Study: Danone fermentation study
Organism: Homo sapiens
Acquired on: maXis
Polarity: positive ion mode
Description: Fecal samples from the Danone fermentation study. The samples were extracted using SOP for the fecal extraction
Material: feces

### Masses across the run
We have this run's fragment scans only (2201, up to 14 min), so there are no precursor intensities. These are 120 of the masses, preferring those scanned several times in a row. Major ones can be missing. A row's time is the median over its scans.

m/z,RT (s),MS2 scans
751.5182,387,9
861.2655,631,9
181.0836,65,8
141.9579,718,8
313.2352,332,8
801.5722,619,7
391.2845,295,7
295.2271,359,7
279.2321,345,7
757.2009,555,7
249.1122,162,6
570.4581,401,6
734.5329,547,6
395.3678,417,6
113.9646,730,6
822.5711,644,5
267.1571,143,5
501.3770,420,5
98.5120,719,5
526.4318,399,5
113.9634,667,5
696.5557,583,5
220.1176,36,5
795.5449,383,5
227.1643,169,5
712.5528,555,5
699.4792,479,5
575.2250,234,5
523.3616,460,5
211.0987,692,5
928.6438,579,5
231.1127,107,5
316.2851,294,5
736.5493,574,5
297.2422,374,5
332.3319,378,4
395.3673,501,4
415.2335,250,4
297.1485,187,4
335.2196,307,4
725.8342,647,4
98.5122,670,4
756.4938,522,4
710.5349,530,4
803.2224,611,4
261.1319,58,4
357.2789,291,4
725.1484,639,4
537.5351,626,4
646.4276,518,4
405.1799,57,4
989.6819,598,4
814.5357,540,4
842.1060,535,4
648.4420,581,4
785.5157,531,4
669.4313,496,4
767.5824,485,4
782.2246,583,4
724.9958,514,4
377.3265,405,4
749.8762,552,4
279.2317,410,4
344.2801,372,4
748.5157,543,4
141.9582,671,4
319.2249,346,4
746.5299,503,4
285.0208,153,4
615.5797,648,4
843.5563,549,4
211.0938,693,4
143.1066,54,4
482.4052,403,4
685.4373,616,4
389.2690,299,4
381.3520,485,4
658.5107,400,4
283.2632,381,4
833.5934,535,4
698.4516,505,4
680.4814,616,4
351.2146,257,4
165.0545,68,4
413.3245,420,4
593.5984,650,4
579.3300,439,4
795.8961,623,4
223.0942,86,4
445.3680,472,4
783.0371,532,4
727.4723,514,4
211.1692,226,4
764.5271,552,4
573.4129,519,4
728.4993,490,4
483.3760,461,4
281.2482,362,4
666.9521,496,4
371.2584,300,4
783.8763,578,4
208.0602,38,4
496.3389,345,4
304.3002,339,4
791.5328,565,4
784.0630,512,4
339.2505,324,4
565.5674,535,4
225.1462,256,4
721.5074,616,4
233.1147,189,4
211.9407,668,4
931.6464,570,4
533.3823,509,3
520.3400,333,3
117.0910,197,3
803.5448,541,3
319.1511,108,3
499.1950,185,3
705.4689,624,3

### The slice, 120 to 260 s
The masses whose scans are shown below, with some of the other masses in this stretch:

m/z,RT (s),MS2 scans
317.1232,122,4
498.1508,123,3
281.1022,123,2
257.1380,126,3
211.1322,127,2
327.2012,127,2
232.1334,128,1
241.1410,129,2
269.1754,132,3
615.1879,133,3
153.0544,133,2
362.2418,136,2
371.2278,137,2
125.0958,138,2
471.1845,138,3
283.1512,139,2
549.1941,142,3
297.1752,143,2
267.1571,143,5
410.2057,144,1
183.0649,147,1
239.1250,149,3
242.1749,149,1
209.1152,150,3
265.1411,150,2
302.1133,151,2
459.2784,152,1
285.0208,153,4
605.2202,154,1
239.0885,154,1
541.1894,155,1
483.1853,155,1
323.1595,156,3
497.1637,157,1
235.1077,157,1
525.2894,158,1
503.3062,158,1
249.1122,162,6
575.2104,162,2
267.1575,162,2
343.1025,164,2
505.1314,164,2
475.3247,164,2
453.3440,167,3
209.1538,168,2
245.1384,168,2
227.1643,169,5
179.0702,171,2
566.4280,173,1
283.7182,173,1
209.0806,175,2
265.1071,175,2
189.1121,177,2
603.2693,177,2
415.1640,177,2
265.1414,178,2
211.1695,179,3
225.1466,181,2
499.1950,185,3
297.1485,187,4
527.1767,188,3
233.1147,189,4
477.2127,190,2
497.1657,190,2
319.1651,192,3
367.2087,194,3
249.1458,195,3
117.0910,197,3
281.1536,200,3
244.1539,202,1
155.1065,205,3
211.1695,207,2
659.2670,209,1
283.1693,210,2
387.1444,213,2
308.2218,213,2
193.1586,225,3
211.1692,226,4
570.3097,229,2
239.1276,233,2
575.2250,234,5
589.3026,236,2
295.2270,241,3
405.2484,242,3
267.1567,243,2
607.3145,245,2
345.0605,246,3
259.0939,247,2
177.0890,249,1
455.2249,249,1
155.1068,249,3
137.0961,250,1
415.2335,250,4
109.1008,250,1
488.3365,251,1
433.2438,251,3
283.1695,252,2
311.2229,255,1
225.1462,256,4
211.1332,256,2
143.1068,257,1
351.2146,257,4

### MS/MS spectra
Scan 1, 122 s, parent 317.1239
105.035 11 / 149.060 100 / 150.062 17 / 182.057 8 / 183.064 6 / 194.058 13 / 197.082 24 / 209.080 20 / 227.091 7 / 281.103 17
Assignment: Ion C14H21O8+, likely [M+H]+ of C14H20O8; structure open.
Peak assignments:
- 149.060 C9H9O2+
- 194.058 C10H10O4+•
- 209.080 C11H13O4+
- 227.091 C11H15O5+ (loss of C3H6O3)
- 281.103 C14H17O6+ (loss of 2 H2O)

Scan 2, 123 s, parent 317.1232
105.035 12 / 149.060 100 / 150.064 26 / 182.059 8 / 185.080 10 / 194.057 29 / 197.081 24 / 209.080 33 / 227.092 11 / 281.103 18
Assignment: Ion C14H21O8+, likely [M+H]+ of C14H20O8; structure open.
Peak assignments:
- 149.060 C9H9O2+
- 185.080 C9H13O4+
- 194.057 C10H10O4+•
- 197.081 C10H13O4+
- 209.080 C11H13O4+
- 227.092 C11H15O5+ (loss of C3H6O3)
- 281.103 C14H17O6+ (loss of 2 H2O)

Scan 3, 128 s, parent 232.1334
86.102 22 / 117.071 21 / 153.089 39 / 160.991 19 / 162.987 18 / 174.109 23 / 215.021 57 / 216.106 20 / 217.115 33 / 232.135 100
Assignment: No formula scored well. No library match.

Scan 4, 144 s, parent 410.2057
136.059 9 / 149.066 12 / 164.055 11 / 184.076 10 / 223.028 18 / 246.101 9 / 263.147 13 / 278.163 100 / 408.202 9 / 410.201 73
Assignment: Neutral losses: C5H8O4 to 278.163. No formula scored well. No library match.

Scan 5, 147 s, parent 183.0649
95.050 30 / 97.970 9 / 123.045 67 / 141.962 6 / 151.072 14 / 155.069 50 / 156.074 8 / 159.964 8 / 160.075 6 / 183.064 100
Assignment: Tentatively Syringaldehyde, COc1cc(C=O)cc(OC)c1O or a related isomer (C9H10O4, [M+H]+).
Peak assignments:
- 95.050 C6H7O+ (loss of C3H4O3)
- 123.045 C7H7O2+ (loss of C2H4O2)
- 183.064 C9H11O4+ precursor
Possible structures for C9H10O4 [M+H]+ (probability):
- Syringaldehyde, COc1cc(C=O)cc(OC)c1O 0.36
- 2-hydroxy-3,4-dimethoxybenzaldehyde, COc1ccc(C=O)c(O)c1OC 0.06
- 4-Hydroxy-2,6-dimethoxybenzaldehyde, COc1cc(O)cc(OC)c1C=O 0.04
- 3-Hydroxy-2,4-dimethoxybenzaldehyde, COc1ccc(C=O)c(OC)c1O 0.03
- 5-hydroxy-2,4-dimethoxybenzaldehyde, COc1cc(OC)c(C=O)cc1O 0.03
- something else 0.48

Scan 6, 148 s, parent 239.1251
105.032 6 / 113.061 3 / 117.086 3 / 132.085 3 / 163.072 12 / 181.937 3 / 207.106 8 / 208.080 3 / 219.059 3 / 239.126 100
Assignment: Best ion formula, uncertain: C11H20NaO4+. This scan alone may not settle the call.

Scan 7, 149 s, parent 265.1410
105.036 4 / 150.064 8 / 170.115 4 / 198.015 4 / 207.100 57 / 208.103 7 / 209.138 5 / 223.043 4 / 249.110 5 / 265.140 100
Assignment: Best ion formula, uncertain: C13H22NaO4+.
Peak assignments:
- 207.100 C10H16NaO3+ (loss of C3H6O)
- 249.110 C12H18NaO4+ (loss of CH4)
- 265.140 C13H22NaO4+ precursor

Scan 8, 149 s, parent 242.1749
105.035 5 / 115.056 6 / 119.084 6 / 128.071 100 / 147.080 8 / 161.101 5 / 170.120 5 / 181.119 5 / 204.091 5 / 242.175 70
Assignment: Ion C13H24NO3+, likely [M+H]+ of C13H23NO3; structure open.
Peak assignments:
- 128.071 C6H10NO2+
- 147.080 C10H11O+
- 242.175 C13H24NO3+ precursor

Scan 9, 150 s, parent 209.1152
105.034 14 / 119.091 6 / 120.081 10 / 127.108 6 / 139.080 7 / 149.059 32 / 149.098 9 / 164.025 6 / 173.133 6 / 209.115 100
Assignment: No formula scored well. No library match.

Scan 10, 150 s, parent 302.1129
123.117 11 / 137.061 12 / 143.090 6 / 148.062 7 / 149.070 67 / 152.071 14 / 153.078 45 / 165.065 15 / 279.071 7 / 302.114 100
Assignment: Best ion formula, uncertain: C15H16N3O4+. This scan alone may not settle the call.

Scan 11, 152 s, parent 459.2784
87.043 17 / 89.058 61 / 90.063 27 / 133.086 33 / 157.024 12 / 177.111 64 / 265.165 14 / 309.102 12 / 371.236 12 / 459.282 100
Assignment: Composition C20H43O11+; not identified further. This scan alone may not settle the call.

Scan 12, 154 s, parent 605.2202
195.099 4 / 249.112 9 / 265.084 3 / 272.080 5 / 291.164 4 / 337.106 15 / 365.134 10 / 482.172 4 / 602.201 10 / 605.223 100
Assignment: Composition C28H38NaO13+; not identified further. This scan alone may not settle the call.

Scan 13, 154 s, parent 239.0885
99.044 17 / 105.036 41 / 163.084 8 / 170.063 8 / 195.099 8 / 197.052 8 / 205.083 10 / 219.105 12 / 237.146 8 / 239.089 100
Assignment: Best ion formula, uncertain: C10H16NaO5+. Another ion of the same compound would help confirm this.

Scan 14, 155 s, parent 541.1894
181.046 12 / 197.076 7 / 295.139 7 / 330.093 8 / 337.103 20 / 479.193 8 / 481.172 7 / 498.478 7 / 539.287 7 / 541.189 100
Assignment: Best ion formula, uncertain: C23H34NaO13+. Another ion of the same compound would help confirm this.

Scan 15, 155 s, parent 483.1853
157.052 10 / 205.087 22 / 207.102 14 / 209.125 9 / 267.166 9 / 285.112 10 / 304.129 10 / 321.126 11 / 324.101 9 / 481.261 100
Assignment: No formula scored well. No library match.

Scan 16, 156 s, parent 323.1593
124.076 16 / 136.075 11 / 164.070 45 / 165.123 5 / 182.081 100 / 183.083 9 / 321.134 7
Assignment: Best ion formula, uncertain: C16H23N2O5+.
Peak assignments:
- 124.076 C7H10NO+
- 136.075 C8H10NO+
- 164.070 C9H10NO2+
- 165.123 C6H17N2O3+
- 182.081 C9H12NO3+

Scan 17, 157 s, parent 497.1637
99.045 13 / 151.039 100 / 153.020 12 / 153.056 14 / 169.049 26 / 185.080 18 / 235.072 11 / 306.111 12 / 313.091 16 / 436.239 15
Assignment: Tentatively COc1cc(C(=O)OCC2OC(Oc3cc(OC)c(OC)c(OC)c3)C(O)C(O)C2O)ccc1O or a related isomer (C23H28O12, [M+H]+). This scan alone may not settle the call.
Peak assignments:
- 99.045 C5H7O2+
- 151.039 C8H7O3+
- 169.049 C8H9O4+
- 185.080 C9H13O4+
Possible structures for C23H28O12 [M+H]+ (probability):
- COc1cc(C(=O)OCC2OC(Oc3cc(OC)c(OC)c(OC)c3)C(O)C(O)C2O)ccc1O 0.28
- something else 0.72

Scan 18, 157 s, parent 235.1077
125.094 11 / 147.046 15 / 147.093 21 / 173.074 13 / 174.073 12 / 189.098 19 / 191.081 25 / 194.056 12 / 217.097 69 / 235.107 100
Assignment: Composition C12H15N2O3+; not identified further.

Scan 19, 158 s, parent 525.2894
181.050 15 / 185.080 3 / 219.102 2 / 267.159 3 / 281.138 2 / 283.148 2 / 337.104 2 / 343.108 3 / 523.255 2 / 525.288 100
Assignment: Tentatively undecaethylene glycol, OCCOCCOCCOCCOCCOCCOCCOCCOCCOCCOCCO (C22H46O12, [M+Na]+). Another ion of the same compound would help confirm this.
Peak assignments:
- 181.050 C9H9O4+
- 185.080 C9H13O4+
- 219.102 C13H15O3+
- 267.159 C15H23O4+
- 281.138 C15H21O5+
- 525.288 C22H46NaO12+ precursor

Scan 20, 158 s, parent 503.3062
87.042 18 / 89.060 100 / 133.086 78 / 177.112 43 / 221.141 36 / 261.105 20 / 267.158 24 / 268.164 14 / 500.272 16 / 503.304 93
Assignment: Appears at about the same time as scan 19, and the two masses fit one molecule, C22H46O12, as [M+Na]+ there and [M+H]+ here. Likely undecaethylene glycol, OCCOCCOCCOCCOCCOCCOCCOCCOCCOCCOCCO (C22H46O12, [M+H]+).

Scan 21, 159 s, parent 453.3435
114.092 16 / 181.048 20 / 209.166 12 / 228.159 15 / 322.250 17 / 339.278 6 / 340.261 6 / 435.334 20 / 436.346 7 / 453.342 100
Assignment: Composition C24H45N4O4+; not identified further. Class: Lactams. This scan alone may not settle the call.
Peak assignments:
- 114.092 C6H12NO+
- 228.159 C12H22NO3+
- 322.250 C20H34O3+•
- 435.334 C24H43N4O3+ (loss of H2O)
- 453.342 C24H45N4O4+ precursor

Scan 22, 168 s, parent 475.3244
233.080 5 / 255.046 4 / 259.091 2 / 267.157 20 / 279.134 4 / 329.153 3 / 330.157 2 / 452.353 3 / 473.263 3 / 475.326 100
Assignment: Ion C24H44N4NaO4+, likely [M+Na]+ of C24H44N4O4; structure open. Class: Lactams. Another ion of the same compound would help confirm this.
Peak assignments:
- 279.134 C14H19N2O4+
- 475.326 C24H44N4NaO4+ precursor

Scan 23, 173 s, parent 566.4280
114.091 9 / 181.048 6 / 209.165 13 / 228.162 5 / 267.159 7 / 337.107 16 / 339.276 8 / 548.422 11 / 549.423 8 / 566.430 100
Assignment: Best ion formula, uncertain: C30H56N5O5+. This spectrum alone may not be enough to confirm it.

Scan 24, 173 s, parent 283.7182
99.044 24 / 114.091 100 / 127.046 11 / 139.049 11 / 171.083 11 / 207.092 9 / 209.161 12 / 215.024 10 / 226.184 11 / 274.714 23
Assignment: No formula scored well. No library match.

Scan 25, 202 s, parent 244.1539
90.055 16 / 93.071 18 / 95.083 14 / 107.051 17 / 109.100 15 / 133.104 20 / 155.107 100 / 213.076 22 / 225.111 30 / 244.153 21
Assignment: Best ion formula, uncertain: C12H22NO4+. Much of the strong signal is not assigned to this ion.

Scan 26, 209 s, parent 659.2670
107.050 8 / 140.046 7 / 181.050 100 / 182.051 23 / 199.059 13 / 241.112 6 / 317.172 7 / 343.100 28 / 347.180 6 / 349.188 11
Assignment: Best ion formula, uncertain: C34H43O13+. This scan alone may not settle the call.
Peak assignments:
- 107.050 C7H7O+
- 181.050 C9H9O4+
- 347.180 C27H23+

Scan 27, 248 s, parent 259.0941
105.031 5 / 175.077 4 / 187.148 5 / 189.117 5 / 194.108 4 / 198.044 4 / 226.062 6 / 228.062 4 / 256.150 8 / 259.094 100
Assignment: Best ion formula, uncertain: C13H16NaO4+. This scan alone may not settle the call.

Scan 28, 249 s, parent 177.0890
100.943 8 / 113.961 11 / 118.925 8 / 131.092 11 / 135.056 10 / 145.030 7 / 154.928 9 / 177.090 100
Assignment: Best ion formula, uncertain: C9H14NaO2+. This scan alone may not settle the call.

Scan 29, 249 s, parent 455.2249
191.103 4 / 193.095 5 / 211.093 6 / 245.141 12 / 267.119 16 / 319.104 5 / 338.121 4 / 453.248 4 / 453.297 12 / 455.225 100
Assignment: Best ion formula, uncertain: C21H36NaO9+. This scan alone may not settle the call.

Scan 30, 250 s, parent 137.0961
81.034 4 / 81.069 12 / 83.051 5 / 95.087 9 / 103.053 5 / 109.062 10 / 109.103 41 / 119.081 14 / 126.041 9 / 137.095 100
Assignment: Composition C9H13O+; not identified further. This scan alone may not settle the call.

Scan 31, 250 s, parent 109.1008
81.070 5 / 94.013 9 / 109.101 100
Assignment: Composition C8H13+; not identified further. This scan alone may not settle the call.

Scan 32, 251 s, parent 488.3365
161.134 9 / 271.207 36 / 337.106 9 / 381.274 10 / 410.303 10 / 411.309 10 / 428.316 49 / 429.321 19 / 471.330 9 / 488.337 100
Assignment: Composition C29H46NO5+; not identified further.

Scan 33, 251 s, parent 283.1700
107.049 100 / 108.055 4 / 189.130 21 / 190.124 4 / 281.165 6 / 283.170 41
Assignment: Ion C19H23O2+, likely [M+H]+ of C19H22O2; structure open. This scan alone may not settle the call.
Peak assignments:
- 107.049 C7H7O+

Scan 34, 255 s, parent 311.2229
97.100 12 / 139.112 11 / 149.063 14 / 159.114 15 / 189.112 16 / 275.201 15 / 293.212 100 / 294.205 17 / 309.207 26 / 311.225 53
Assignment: Neutral losses: H2O to 293.212, 2 H2O to 275.201. Fragments with one fitting formula: 139.112 C9H15O+. No formula scored well. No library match.

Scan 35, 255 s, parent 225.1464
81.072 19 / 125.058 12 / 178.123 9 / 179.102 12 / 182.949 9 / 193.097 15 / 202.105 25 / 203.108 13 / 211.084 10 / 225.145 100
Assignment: No formula scored well. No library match.

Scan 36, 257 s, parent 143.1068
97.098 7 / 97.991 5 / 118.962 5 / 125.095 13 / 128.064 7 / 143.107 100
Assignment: Ion C8H15O2+, likely [M+H]+ of C8H14O2; structure open.

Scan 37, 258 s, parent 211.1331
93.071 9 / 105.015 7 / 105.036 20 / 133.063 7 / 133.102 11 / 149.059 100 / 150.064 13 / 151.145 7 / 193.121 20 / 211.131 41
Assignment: Best ion formula, uncertain: C12H19O3+.
Peak assignments:
- 93.071 C7H9+
- 133.102 C10H13+ (loss of C2H6O3)
- 149.059 C9H9O2+
- 211.131 C12H19O3+ precursor

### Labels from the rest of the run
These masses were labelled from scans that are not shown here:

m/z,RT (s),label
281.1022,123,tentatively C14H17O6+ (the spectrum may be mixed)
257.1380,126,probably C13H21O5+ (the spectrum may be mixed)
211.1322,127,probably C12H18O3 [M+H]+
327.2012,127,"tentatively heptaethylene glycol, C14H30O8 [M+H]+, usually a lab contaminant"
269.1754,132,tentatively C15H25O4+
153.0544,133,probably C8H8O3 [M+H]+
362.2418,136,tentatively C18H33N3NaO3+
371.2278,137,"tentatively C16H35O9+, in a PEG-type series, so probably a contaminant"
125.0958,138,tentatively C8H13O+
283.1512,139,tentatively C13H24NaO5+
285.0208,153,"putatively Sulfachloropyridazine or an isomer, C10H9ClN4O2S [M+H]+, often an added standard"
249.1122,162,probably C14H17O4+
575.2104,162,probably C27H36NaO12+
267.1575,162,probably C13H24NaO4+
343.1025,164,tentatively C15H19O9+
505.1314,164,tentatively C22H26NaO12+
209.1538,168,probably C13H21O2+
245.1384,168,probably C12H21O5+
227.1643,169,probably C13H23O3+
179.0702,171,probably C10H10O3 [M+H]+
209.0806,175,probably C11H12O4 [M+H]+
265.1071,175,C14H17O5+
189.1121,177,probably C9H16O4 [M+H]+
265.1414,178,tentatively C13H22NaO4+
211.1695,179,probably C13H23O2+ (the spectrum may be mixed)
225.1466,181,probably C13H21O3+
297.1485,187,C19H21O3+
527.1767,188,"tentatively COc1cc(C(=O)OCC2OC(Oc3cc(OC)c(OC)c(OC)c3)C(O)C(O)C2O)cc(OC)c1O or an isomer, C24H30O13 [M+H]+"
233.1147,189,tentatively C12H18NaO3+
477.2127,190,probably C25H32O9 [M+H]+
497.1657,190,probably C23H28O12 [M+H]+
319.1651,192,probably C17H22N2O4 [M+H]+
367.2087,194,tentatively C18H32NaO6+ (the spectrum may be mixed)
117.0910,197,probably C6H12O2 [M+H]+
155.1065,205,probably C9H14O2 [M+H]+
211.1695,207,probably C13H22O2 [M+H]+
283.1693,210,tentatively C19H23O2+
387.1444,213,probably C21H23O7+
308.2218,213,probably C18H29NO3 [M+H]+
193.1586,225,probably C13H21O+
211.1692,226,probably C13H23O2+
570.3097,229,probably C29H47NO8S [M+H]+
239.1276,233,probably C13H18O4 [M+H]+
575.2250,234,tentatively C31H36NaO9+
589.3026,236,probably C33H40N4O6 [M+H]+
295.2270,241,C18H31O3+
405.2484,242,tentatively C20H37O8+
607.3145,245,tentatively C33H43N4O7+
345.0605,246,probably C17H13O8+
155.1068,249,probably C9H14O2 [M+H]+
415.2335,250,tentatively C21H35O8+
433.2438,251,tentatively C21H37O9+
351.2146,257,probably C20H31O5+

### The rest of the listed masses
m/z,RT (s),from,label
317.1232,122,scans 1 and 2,probably C14H20O8 [M+H]+
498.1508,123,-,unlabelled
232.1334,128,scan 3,unlabelled
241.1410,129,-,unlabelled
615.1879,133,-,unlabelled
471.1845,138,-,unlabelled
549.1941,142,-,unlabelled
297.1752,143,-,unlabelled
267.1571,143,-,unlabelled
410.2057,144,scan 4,unlabelled
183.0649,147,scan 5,"tentatively Syringaldehyde or an isomer, C9H10O4 [M+H]+"
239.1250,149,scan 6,tentatively C11H20NaO4+
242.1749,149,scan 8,probably C13H23NO3 [M+H]+
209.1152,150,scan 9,unlabelled
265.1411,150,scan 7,tentatively C13H22NaO4+
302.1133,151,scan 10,tentatively C15H16N3O4+
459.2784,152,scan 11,"probably C20H43O11+, in a PEG-type series, so probably a contaminant"
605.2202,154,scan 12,probably C28H38NaO13+
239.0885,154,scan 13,tentatively C10H16NaO5+
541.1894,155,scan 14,tentatively C23H34NaO13+
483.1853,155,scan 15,unlabelled
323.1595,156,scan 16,tentatively C16H23N2O5+
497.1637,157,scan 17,"tentatively COc1cc(C(=O)OCC2OC(Oc3cc(OC)c(OC)c(OC)c3)C(O)C(O)C2O)ccc1O or an isomer, C23H28O12 [M+H]+"
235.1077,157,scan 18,probably C12H15N2O3+
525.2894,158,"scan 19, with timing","probably [M+Na]+ of the molecule that gives 503.3062 (likely undecaethylene glycol), usually a lab contaminant"
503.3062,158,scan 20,"likely undecaethylene glycol, C22H46O12 [M+H]+, usually a lab contaminant"
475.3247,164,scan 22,probably C24H44N4O4 [M+Na]+
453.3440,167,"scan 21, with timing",probably [M+H]+ of the molecule that gives 475.3247 (C24H44N4O4)
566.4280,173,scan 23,tentatively C30H56N5O5+
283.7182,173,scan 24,unlabelled
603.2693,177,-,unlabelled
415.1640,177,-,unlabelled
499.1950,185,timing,probably [M+Na]+ of the molecule that gives 477.2127 (C25H32O9)
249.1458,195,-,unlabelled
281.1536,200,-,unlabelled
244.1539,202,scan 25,tentatively C12H22NO4+ (the spectrum may be mixed)
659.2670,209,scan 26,tentatively C34H43O13+
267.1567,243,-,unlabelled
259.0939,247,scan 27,tentatively C13H16NaO4+
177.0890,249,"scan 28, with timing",probably [M+Na]+ of the molecule that gives 155.1068 (C9H14O2)
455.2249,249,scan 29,tentatively C21H36NaO9+
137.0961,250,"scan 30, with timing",probably [M+H-H2O]+ of the molecule that gives 155.1068 (C9H14O2)
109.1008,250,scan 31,probably C8H13+
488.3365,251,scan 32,probably C29H46NO5+
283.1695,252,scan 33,probably C19H22O2 [M+H]+
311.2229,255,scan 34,unlabelled
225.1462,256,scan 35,unlabelled
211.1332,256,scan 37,tentatively C12H19O3+
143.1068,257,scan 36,probably C8H14O2 [M+H]+

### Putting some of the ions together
- At 158 s, 2 masses probably come from one molecule, likely undecaethylene glycol (C22H46O12), usually a lab contaminant: 503.3062 [M+H]+ and 525.2894 [M+Na]+.
- At 164 s, 2 masses probably come from one molecule, C24H44N4O4: 475.3247 [M+Na]+ and 453.3440 [M+H]+.
- At 190 s, 2 masses probably come from one molecule, C25H32O9: 477.2127 [M+H]+ and 499.1950 [M+Na]+.
- At 249 s, 3 masses probably come from one molecule, C9H14O2: 155.1068 [M+H]+, 177.0890 [M+Na]+ and 137.0961 [M+H-H2O]+.